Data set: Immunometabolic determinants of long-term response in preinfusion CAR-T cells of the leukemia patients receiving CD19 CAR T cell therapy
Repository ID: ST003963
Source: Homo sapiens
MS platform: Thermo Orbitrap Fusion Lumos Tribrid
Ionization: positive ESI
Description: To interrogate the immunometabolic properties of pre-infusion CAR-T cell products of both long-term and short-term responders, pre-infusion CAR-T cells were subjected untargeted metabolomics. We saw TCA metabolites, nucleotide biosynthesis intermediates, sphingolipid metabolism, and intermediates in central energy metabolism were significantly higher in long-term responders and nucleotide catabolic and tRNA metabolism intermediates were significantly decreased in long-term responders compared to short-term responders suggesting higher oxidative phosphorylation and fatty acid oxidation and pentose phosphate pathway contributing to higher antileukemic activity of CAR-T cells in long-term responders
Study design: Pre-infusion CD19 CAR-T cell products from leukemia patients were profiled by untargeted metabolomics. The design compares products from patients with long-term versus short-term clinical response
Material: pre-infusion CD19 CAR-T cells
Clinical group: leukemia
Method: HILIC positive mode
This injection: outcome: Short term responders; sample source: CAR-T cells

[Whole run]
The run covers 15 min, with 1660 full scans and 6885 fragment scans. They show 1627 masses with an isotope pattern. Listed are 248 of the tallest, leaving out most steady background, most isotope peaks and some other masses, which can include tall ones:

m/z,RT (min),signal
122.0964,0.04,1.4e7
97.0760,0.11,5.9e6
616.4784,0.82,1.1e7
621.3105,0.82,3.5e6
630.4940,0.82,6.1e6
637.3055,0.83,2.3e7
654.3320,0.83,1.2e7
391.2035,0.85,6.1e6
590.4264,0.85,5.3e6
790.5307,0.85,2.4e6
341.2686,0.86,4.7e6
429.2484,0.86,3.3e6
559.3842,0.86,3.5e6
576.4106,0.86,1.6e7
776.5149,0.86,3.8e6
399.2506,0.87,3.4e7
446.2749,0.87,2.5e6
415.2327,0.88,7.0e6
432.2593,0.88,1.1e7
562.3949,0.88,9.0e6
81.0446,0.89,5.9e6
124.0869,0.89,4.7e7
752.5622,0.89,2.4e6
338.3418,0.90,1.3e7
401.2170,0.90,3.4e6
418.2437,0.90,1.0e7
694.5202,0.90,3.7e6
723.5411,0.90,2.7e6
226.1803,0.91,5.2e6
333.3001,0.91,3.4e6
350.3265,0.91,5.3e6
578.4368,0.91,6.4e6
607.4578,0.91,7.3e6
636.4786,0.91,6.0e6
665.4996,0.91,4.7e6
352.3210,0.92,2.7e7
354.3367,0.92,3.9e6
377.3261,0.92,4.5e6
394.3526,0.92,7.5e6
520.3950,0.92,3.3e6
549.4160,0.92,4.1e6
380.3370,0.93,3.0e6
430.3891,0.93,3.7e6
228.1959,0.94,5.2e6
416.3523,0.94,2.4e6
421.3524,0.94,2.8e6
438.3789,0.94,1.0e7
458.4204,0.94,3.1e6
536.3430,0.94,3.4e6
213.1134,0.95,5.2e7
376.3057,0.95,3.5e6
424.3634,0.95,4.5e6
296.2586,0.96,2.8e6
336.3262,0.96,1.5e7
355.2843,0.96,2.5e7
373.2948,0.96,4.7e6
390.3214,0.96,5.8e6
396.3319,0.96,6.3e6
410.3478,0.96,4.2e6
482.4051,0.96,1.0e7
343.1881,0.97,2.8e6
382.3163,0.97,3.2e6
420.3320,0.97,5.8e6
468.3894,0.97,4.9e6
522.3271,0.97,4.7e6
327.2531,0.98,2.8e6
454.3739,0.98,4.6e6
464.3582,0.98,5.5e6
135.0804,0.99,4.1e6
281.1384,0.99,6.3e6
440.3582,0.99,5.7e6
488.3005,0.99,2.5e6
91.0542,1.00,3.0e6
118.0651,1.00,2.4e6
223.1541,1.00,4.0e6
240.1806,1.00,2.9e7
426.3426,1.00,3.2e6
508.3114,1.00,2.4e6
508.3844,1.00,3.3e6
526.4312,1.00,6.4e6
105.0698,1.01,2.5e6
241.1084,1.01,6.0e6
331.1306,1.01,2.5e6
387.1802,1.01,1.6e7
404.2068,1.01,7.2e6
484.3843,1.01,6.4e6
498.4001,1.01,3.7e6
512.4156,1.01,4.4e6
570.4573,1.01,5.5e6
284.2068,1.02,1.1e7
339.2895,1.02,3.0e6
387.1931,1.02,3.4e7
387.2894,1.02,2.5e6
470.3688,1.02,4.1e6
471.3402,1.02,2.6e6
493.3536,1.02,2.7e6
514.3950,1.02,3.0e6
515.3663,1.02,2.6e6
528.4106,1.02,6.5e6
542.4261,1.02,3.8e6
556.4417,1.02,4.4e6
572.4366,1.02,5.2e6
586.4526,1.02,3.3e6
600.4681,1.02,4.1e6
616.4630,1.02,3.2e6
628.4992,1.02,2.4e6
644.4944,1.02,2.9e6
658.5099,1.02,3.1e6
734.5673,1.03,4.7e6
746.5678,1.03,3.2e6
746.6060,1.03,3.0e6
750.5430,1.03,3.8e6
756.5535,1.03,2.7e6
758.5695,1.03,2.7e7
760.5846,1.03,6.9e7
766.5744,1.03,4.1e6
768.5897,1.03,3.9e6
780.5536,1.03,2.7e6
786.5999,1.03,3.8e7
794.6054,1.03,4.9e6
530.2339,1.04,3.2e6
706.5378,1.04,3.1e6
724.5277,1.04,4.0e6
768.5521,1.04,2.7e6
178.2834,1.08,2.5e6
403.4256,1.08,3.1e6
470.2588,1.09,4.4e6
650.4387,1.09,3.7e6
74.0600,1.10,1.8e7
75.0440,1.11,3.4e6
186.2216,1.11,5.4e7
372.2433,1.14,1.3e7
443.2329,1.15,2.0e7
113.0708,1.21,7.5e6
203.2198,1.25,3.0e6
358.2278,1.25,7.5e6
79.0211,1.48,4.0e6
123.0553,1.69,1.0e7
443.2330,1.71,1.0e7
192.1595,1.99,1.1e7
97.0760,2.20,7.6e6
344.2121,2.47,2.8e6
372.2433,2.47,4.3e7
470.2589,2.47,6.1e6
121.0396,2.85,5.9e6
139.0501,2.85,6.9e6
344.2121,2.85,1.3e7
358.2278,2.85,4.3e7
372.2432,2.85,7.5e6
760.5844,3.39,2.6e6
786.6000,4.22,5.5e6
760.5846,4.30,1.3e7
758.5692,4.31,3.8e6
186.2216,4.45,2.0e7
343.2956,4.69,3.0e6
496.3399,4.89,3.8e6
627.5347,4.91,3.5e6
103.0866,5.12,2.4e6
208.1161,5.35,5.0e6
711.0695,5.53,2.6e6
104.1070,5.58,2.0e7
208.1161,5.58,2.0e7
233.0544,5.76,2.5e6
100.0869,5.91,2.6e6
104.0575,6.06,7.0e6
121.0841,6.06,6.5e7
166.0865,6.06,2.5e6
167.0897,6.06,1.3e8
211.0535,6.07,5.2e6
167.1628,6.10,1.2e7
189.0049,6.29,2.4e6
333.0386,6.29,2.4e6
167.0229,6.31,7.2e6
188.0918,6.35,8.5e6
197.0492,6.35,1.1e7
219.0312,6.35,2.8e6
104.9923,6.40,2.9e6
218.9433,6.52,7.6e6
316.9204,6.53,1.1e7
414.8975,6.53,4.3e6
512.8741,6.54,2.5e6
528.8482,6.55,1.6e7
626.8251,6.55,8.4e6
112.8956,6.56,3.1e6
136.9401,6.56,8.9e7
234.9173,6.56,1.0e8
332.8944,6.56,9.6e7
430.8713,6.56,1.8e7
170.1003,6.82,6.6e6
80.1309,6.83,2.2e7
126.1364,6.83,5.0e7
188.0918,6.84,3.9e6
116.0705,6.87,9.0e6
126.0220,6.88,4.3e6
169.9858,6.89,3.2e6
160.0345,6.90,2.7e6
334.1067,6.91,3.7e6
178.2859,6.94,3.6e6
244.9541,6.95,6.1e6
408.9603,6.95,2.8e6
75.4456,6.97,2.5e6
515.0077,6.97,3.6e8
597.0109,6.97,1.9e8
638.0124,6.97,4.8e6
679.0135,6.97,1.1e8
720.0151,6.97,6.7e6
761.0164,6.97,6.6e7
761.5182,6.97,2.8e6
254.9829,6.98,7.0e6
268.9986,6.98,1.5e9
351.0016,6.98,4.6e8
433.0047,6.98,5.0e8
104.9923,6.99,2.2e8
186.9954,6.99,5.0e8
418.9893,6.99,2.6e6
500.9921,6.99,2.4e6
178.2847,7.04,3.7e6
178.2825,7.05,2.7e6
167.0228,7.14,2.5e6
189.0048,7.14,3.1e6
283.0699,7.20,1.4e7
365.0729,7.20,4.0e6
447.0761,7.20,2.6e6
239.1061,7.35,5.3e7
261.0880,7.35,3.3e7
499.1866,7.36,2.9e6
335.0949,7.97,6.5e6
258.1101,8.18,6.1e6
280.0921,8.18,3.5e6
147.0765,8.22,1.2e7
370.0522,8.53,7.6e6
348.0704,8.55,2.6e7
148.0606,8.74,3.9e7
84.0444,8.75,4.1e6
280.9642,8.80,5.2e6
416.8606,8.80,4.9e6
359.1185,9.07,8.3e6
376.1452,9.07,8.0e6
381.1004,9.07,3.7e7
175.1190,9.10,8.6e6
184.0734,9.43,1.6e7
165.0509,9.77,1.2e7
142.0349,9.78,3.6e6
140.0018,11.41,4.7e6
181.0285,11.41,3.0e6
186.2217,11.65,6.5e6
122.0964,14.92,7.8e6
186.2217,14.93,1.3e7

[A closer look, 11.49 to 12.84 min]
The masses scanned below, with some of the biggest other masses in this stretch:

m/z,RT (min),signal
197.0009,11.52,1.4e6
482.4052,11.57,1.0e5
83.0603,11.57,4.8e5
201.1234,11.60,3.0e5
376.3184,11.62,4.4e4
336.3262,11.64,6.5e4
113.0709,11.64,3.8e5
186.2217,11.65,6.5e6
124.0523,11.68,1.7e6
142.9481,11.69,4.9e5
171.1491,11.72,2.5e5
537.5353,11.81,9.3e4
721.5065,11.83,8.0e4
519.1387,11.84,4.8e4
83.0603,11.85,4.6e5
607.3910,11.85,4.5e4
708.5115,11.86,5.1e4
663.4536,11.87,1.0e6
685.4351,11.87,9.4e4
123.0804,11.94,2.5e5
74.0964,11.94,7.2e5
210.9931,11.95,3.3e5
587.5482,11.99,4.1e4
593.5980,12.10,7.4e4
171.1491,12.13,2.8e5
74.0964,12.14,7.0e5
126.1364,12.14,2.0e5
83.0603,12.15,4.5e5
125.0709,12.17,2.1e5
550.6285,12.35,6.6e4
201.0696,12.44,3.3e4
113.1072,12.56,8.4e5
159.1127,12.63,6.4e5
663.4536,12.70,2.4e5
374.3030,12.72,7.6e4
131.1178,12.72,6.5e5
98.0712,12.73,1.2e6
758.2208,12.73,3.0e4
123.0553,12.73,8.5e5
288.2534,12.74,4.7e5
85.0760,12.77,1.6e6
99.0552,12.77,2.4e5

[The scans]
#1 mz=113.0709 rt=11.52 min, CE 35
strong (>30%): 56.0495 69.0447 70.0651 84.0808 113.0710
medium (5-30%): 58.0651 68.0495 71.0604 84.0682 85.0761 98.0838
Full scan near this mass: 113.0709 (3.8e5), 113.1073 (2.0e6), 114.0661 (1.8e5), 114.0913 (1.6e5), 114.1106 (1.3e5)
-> Ion formula C5H9N2O+; adduct and structure open. The spectrum may be mixed.
Peaks:
- 56.0495 = C3H6N+ (C2H3NO lost)
- 58.0651 = C3H8N+ (C2HNO lost)
- 68.0495 = C4H6N+ (CH3NO lost)
- 69.0447 = C3H5N2+ (C2H4O lost)
- 70.0651 = C4H8N+ (HNCO lost)
- 71.0604 = C3H7N2+ (C2H2O lost)
- 85.0761 = C4H9N2+ (CO lost)
- 113.0710 = precursor

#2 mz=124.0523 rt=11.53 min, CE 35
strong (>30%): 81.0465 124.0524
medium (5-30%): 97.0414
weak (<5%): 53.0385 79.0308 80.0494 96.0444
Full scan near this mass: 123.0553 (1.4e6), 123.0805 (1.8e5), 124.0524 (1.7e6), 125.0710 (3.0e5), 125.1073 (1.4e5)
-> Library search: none. Formula candidates: C3H11NO2P+, score 0.16. Precursor loses HCN to 97.0414, HNCO to 81.0465. Low-mass fragments fit 96.0444 C5H6NO+, 80.0494 C5H6N+, 53.0385 C4H5+.

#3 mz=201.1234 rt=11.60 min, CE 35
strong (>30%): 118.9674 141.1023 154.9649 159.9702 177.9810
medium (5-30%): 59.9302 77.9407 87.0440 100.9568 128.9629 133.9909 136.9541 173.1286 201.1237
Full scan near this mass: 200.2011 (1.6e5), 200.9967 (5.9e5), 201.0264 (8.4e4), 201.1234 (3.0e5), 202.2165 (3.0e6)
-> Best ion formula, uncertain: C9H17N2O3+. Much of the strong signal is not assigned to this ion. The spectrum may be mixed.

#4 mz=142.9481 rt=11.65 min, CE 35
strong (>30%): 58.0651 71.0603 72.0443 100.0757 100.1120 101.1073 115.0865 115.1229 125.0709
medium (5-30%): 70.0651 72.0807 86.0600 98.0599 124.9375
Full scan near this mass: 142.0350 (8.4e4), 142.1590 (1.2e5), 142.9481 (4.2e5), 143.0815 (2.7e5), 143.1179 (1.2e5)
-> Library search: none. No confident formula. Precursor loses H2O to 124.9375.

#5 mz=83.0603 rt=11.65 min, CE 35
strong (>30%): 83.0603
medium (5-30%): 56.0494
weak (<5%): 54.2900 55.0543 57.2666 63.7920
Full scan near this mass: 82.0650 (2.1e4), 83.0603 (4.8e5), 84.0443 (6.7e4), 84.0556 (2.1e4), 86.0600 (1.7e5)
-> Ion C4H7N2+, likely [M+H]+ of C4H6N2; structure open.

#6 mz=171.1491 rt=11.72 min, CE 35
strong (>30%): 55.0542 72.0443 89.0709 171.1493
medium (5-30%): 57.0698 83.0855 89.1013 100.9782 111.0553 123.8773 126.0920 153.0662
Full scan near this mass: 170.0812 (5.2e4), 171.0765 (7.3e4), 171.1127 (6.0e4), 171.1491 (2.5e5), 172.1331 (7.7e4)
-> Ion C9H19N2O+, likely [M+H]+ of C9H18N2O; structure open.
Candidates for C9H18N2O [M+H]+, with the chance of each:
- 3-Cyclohexyl-1,1-dimethylurea, CN(C)C(=O)NC1CCCCC1, p=0.15
- not listed, p=0.85
Peaks:
- 55.0542 = C4H7+
- 57.0698 = C4H9+
- 72.0443 = C3H6NO+ (C6H13N lost)
- 83.0855 = C6H11+ (C3H8N2O lost)
- 89.0709 = C3H9N2O+ (C6H10 lost)
- 126.0920 = C7H12NO+ (C2H7N lost)
- 171.1493 = precursor

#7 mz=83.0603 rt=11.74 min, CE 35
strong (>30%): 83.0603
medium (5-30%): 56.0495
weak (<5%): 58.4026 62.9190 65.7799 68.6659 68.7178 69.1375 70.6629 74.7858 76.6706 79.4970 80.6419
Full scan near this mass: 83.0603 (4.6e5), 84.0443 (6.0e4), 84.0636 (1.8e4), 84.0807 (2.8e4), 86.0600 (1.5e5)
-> Ion formula C4H7N2+; adduct and structure open. This scan alone may not settle the call.

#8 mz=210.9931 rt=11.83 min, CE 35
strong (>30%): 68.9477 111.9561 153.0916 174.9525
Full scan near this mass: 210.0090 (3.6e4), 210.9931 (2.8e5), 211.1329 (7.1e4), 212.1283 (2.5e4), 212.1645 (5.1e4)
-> Likely inorganic or metal-containing ion.

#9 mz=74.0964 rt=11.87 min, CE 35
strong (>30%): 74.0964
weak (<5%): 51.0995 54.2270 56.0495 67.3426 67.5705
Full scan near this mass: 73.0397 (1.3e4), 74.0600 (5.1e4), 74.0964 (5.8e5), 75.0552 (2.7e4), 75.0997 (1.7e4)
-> Ion formula C4H12N+; adduct and structure open. This scan alone may not settle the call.

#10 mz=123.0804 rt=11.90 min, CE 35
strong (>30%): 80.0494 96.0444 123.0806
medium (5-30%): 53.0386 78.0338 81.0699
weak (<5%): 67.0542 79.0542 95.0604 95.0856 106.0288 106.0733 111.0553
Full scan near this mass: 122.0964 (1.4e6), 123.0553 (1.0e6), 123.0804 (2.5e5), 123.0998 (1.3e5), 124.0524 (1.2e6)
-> Best ion formula, uncertain: C8H11O+. This scan alone may not settle the call. The spectrum may be mixed.

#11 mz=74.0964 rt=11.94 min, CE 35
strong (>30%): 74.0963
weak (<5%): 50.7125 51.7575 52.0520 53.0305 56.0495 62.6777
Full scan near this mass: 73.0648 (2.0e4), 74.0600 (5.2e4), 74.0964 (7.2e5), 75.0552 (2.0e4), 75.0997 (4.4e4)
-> Ion formula C4H12N+; adduct and structure open. Possibly formed in the source.

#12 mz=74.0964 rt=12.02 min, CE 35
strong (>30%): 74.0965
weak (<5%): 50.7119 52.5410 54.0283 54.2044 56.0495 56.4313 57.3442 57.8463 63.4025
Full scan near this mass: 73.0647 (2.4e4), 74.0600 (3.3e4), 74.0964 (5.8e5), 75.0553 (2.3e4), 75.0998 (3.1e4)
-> Ion formula C4H12N+; adduct and structure open. This scan alone may not settle the call.

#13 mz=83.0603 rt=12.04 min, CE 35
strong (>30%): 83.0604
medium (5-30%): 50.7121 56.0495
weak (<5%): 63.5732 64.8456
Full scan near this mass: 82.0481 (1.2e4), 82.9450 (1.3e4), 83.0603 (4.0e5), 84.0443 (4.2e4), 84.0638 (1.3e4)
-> Ion formula C4H7N2+; adduct and structure open. This scan alone may not settle the call.

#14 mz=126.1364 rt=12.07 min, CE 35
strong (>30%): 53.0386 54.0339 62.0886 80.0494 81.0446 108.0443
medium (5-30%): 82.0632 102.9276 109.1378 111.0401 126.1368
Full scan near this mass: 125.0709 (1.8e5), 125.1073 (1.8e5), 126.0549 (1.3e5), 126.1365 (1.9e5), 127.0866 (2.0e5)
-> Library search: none. No confident formula. The spectrum may be mixed.

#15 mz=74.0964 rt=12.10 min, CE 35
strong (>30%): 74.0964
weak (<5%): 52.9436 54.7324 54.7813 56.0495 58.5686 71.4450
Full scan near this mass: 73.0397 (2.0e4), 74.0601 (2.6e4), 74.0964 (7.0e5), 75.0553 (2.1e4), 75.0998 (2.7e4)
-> Ion formula C4H12N+; adduct and structure open. This scan alone may not settle the call.

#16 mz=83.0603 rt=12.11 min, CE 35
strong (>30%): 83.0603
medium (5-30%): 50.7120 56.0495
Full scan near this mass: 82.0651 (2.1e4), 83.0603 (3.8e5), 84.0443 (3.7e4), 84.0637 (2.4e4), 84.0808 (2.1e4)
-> Ion formula C4H7N2+; adduct and structure open. This scan alone may not settle the call.

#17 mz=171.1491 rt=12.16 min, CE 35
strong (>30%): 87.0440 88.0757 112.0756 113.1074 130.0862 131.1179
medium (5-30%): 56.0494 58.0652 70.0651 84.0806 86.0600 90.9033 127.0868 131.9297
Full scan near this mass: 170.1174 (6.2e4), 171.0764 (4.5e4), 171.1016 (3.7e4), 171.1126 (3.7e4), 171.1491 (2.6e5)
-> Best ion formula, uncertain: C9H19N2O+.
Candidates for C9H20N2O2 [M+H-H2O]+, with the chance of each:
- Propamocarb, CCCOC(=O)NCCCN(C)C, p=0.13
- not listed, p=0.87
Peaks:
- 56.0494 = C3H6N+
- 58.0652 = C3H8N+
- 70.0651 = C4H8N+
- 84.0806 = C5H10N+ (C4H9NO lost)
- 86.0600 = C4H8NO+ (C5H11N lost)
- 88.0757 = C4H10NO+ (C5H9N lost)
- 112.0756 = C6H10NO+ (C3H9N lost)
- 113.1074 = C6H13N2+ (C3H6O lost)
- 127.0868 = C6H11N2O+ (C3H8 lost)
- 131.1179 = C6H15N2O+ (C3H4 lost)

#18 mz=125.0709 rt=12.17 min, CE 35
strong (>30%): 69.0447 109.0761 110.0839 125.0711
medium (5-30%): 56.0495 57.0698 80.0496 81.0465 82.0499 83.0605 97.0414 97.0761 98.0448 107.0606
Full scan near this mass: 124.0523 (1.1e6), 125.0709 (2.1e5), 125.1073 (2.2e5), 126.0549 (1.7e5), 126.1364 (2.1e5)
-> Ion C6H9N2O+, likely [M+H]+ of C6H8N2O; structure open. The spectrum may be mixed.

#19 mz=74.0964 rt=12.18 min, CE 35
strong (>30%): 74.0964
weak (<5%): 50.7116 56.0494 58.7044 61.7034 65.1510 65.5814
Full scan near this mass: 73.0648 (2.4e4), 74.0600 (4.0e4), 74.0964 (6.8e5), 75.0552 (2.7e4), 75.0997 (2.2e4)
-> Ion formula C4H12N+; adduct and structure open. This scan alone may not settle the call.

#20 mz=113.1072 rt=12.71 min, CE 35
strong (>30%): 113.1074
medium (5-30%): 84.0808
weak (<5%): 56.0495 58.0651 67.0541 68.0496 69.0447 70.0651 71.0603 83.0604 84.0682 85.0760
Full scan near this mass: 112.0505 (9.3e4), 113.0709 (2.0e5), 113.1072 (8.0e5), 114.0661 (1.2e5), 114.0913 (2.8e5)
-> [M+H]+ of C6H12N2. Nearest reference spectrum 1,4-Diazabicyclo[2.2.2]octane, C1CN2CCN1CC2; the fit is partial, so an isomer is as likely.
Peaks:
- 56.0495 = C3H6N+ (C3H7N lost)
- 58.0651 = C3H8N+ (C3H5N lost)
- 70.0651 = C4H8N+ (C2H5N lost)
- 84.0808 = C5H10N+ (CH3N lost)
- 113.1074 = precursor

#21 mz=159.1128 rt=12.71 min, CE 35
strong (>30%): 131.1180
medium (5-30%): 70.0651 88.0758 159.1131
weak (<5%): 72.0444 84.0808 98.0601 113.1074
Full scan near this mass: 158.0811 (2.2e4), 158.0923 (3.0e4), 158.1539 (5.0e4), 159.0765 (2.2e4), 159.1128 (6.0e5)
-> Ion formula C7H15N2O2+; adduct and structure open. Class: Diazinanes.
Peaks:
- 70.0651 = C4H8N+ (C3H7NO2 lost)
- 88.0758 = C4H10NO+ (C3H5NO lost)
- 113.1074 = C6H13N2+ (CH2O2 lost)
- 131.1180 = C6H15N2O+ (CO lost)
- 159.1131 = precursor

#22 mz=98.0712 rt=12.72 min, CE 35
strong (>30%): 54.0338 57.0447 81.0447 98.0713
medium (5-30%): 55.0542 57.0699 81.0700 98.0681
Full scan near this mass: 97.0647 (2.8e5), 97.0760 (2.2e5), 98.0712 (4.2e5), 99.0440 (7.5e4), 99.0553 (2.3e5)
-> Ion formula C4H8N3+; adduct and structure open.
Peaks:
- 54.0338 = C3H4N+ (CH4N2 lost)
- 57.0447 = C2H5N2+ (C2H3N lost)
- 81.0447 = C4H5N2+ (NH3 lost)
- 98.0713 = precursor

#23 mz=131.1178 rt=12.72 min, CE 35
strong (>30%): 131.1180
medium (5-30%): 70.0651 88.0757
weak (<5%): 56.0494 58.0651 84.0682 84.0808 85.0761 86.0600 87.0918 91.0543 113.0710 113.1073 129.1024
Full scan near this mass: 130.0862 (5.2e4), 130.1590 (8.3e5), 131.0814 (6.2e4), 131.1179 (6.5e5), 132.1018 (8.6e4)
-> Level 3: C6H14N2O | [M+H]+ | 1-Piperazineethanol or isomer | OCCN1CCNCC1.
Peaks:
- 56.0494 = C3H6N+ (C3H9NO lost)
- 58.0651 = C3H8N+ (C3H7NO lost)
- 70.0651 = C4H8N+ (C2H7NO lost)
- 84.0808 = C5H10N+ (CH5NO lost)
- 88.0757 = C4H10NO+ (C2H5N lost)
- 113.1073 = C6H13N2+ (H2O lost)
- 131.1180 = precursor

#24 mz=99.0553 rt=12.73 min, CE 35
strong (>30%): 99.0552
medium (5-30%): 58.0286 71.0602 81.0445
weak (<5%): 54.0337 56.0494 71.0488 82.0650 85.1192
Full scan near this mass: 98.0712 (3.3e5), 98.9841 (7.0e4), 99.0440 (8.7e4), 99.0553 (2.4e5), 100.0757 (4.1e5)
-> Ion formula C4H7N2O+; adduct and structure open.
Peaks:
- 54.0337 = C3H4N+ (CH3NO lost)
- 56.0494 = C3H6N+ (HNCO lost)
- 58.0286 = C2H4NO+ (C2H3N lost)
- 71.0602 = C3H7N2+ (CO lost)
- 81.0445 = C4H5N2+ (H2O lost)
- 99.0552 = precursor

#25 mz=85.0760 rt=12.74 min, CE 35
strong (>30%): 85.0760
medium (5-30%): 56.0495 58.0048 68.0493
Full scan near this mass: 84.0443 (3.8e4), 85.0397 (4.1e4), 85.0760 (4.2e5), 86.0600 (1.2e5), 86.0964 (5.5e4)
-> Ion formula C4H9N2+; adduct and structure open. Possibly formed in the source.
Peaks:
- 56.0495 = C3H6N+ (CH3N lost)
- 68.0493 = C4H6N+ (NH3 lost)
- 85.0760 = precursor

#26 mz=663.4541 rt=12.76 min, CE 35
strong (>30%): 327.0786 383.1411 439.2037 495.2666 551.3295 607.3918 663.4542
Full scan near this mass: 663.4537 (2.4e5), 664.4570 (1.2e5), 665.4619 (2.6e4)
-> C42H63O4P, [M+H]+: Tris(2,4-di-tert-butylphenyl)phosphate or an isomer (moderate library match). CC(C)(C)c1ccc(OP(=O)(Oc2ccc(C(C)(C)C)cc2C(C)(C)C)Oc2ccc(C(C)(C)C)cc2C(C)(C)C)c(C(C)(C)C)c1. Class: Organic acids and derivatives > Organic phosphoric acids and derivatives.
Peaks:
- 383.1411 = C22H24O4P+
- 439.2037 = C26H32O4P+
- 495.2666 = C30H40O4P+
- 551.3295 = C34H48O4P+
- 607.3918 = C38H56O4P+ (C4H8 lost)
- 663.4542 = precursor

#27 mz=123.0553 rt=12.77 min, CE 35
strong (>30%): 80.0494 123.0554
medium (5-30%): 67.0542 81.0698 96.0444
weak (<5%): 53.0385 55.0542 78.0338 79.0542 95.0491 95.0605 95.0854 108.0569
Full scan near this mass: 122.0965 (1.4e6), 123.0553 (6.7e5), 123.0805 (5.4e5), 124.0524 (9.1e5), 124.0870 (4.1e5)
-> Tentative: Nicotinamide (C6H6N2O, [M+H]+), NC(=O)c1cccnc1, or a close isomer. The isomer Isonicotinamide (NC(=O)c1ccncc1) fits about as well.
Peaks:
- 53.0385 = C4H5+ (C2H2N2O lost)
- 78.0338 = C5H4N+ (CH3NO lost)
- 80.0494 = C5H6N+ (HNCO lost)
- 96.0444 = C5H6NO+ (HCN lost)
- 123.0554 = precursor

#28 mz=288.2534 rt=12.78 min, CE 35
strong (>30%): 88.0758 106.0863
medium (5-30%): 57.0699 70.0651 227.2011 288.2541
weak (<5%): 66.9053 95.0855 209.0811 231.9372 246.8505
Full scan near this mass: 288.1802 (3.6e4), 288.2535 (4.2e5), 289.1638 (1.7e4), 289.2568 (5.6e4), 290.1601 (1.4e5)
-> Neutral formula C16H33NO3 ([M+H]+); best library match Lauryl diethanolamide, SMILES CCCCCCCCCCCC(=O)N(CCO)CCO. Chain, branch and double-bond positions are not determined.
Peaks:
- 57.0699 = C4H9+
- 70.0651 = C4H8N+
- 88.0758 = C4H10NO+
- 95.0855 = C7H11+
- 106.0863 = C4H12NO2+
- 227.2011 = C14H27O2+ (C2H7NO lost)
- 288.2541 = precursor

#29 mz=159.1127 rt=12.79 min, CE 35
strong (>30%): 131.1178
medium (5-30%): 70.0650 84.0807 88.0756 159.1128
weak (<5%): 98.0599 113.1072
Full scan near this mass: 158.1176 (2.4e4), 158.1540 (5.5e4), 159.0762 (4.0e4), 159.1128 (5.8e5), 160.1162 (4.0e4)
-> Ion formula C7H15N2O2+; adduct and structure open. Class: Diazinanes.
Peaks:
- 70.0650 = C4H8N+ (C3H7NO2 lost)
- 84.0807 = C5H10N+ (C2H5NO2 lost)
- 88.0756 = C4H10NO+ (C3H5NO lost)
- 113.1072 = C6H13N2+ (CH2O2 lost)
- 131.1178 = C6H15N2O+ (CO lost)
- 159.1128 = precursor

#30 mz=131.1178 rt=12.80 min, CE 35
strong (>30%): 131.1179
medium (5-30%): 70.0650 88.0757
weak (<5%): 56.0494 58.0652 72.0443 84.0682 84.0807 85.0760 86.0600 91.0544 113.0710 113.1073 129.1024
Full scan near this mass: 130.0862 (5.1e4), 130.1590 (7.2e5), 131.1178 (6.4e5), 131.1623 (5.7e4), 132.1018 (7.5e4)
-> Tentative: 1-Piperazineethanol (C6H14N2O, [M+H]+), N1CCN(CCO)CC1, or a close isomer.
Peaks:
- 56.0494 = C3H6N+ (C3H9NO lost)
- 58.0652 = C3H8N+ (C3H7NO lost)
- 70.0650 = C4H8N+ (C2H7NO lost)
- 84.0807 = C5H10N+ (CH5NO lost)
- 88.0757 = C4H10NO+ (C2H5N lost)
- 113.1073 = C6H13N2+ (H2O lost)
- 131.1179 = precursor

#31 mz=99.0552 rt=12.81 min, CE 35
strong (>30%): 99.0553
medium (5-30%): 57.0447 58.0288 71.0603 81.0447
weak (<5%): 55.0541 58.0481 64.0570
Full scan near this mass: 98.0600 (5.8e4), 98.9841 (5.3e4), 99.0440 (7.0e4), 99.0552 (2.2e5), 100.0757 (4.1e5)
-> Ion formula C4H7N2O+; adduct and structure open.
Peaks:
- 57.0447 = C2H5N2+ (C2H2O lost)
- 58.0288 = C2H4NO+ (C2H3N lost)
- 71.0603 = C3H7N2+ (CO lost)
- 81.0447 = C4H5N2+ (H2O lost)
- 99.0553 = precursor

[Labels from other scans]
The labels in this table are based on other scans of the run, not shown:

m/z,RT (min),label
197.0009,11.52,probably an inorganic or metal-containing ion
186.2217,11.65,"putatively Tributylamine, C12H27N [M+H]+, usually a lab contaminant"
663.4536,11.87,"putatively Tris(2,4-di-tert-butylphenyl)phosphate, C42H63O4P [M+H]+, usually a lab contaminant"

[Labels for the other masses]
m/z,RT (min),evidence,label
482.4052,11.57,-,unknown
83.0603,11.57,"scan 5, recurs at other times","probably C4H6N2 [M+H]+ (perhaps background, or a peak's tail)"
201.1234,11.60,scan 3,tentatively C9H17N2O3+ (the spectrum may be mixed)
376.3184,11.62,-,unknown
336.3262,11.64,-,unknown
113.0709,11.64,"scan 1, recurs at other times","C5H9N2O+ (the spectrum may be mixed) (perhaps background, or a peak's tail)"
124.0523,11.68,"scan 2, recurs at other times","unknown (perhaps background, or a peak's tail)"
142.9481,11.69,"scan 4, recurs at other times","unknown (perhaps background, or a peak's tail)"
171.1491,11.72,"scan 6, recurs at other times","probably C9H18N2O [M+H]+ (perhaps background, or a peak's tail)"
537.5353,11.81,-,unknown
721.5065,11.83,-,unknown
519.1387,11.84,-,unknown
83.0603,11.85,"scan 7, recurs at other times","probably C4H7N2+ (perhaps background, or a peak's tail)"
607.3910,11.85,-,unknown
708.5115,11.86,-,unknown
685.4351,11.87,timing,"probably [M+Na]+ of the molecule that gives 663.4536 (putatively Tris(2,4-di-tert-butylphenyl)phosphate), usually a lab contaminant"
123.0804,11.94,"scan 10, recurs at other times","tentatively C8H11O+ (the spectrum may be mixed) (perhaps background, or a peak's tail)"
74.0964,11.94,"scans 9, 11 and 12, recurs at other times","probably C4H12N+ (perhaps background, or a peak's tail)"
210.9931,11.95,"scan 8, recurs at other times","probably an inorganic or metal-containing ion (perhaps background, or a peak's tail)"
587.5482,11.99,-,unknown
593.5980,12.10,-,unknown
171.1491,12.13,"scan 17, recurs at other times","tentatively C9H19N2O+ (perhaps background, or a peak's tail)"
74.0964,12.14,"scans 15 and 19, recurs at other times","probably C4H12N+ (perhaps background, or a peak's tail)"
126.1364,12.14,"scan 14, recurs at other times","unknown (perhaps background, or a peak's tail)"
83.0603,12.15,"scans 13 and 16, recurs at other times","probably C4H7N2+ (perhaps background, or a peak's tail)"
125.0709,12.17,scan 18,probably C6H8N2O [M+H]+ (the spectrum may be mixed)
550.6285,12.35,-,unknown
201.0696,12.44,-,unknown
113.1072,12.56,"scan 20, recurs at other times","tentatively 1,4-Diazabicyclo[2.2.2]octane or an isomer, C6H12N2 [M+H]+, usually a lab contaminant (perhaps background, or a peak's tail)"
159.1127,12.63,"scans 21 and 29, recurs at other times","C7H15N2O2+ (perhaps background, or a peak's tail)"
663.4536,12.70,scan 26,"tentatively Tris(2,4-di-tert-butylphenyl)phosphate or an isomer, C42H63O4P [M+H]+, usually a lab contaminant"
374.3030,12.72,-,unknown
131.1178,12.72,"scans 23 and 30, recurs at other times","tentatively 1-Piperazineethanol or an isomer, C6H14N2O [M+H]+, usually a lab contaminant (perhaps background, or a peak's tail)"
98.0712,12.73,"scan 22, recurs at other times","C4H8N3+ (perhaps background, or a peak's tail)"
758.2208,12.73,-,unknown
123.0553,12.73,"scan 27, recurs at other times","tentatively Nicotinamide or an isomer, C6H6N2O [M+H]+ (perhaps background, or a peak's tail)"
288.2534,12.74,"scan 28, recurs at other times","putatively Lauryl diethanolamide or an isomer, C16H33NO3 [M+H]+, usually a lab contaminant (perhaps background, or a peak's tail)"
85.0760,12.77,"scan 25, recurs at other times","C4H9N2+ (perhaps background, or a peak's tail)"
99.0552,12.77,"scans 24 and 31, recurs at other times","C4H7N2O+ (perhaps background, or a peak's tail)"

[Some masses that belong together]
- At 11.87 min, 2 masses probably come from one molecule, putatively Tris(2,4-di-tert-butylphenyl)phosphate (C42H63O4P), usually a lab contaminant: 663.4536 [M+H]+ and 685.4351 [M+Na]+.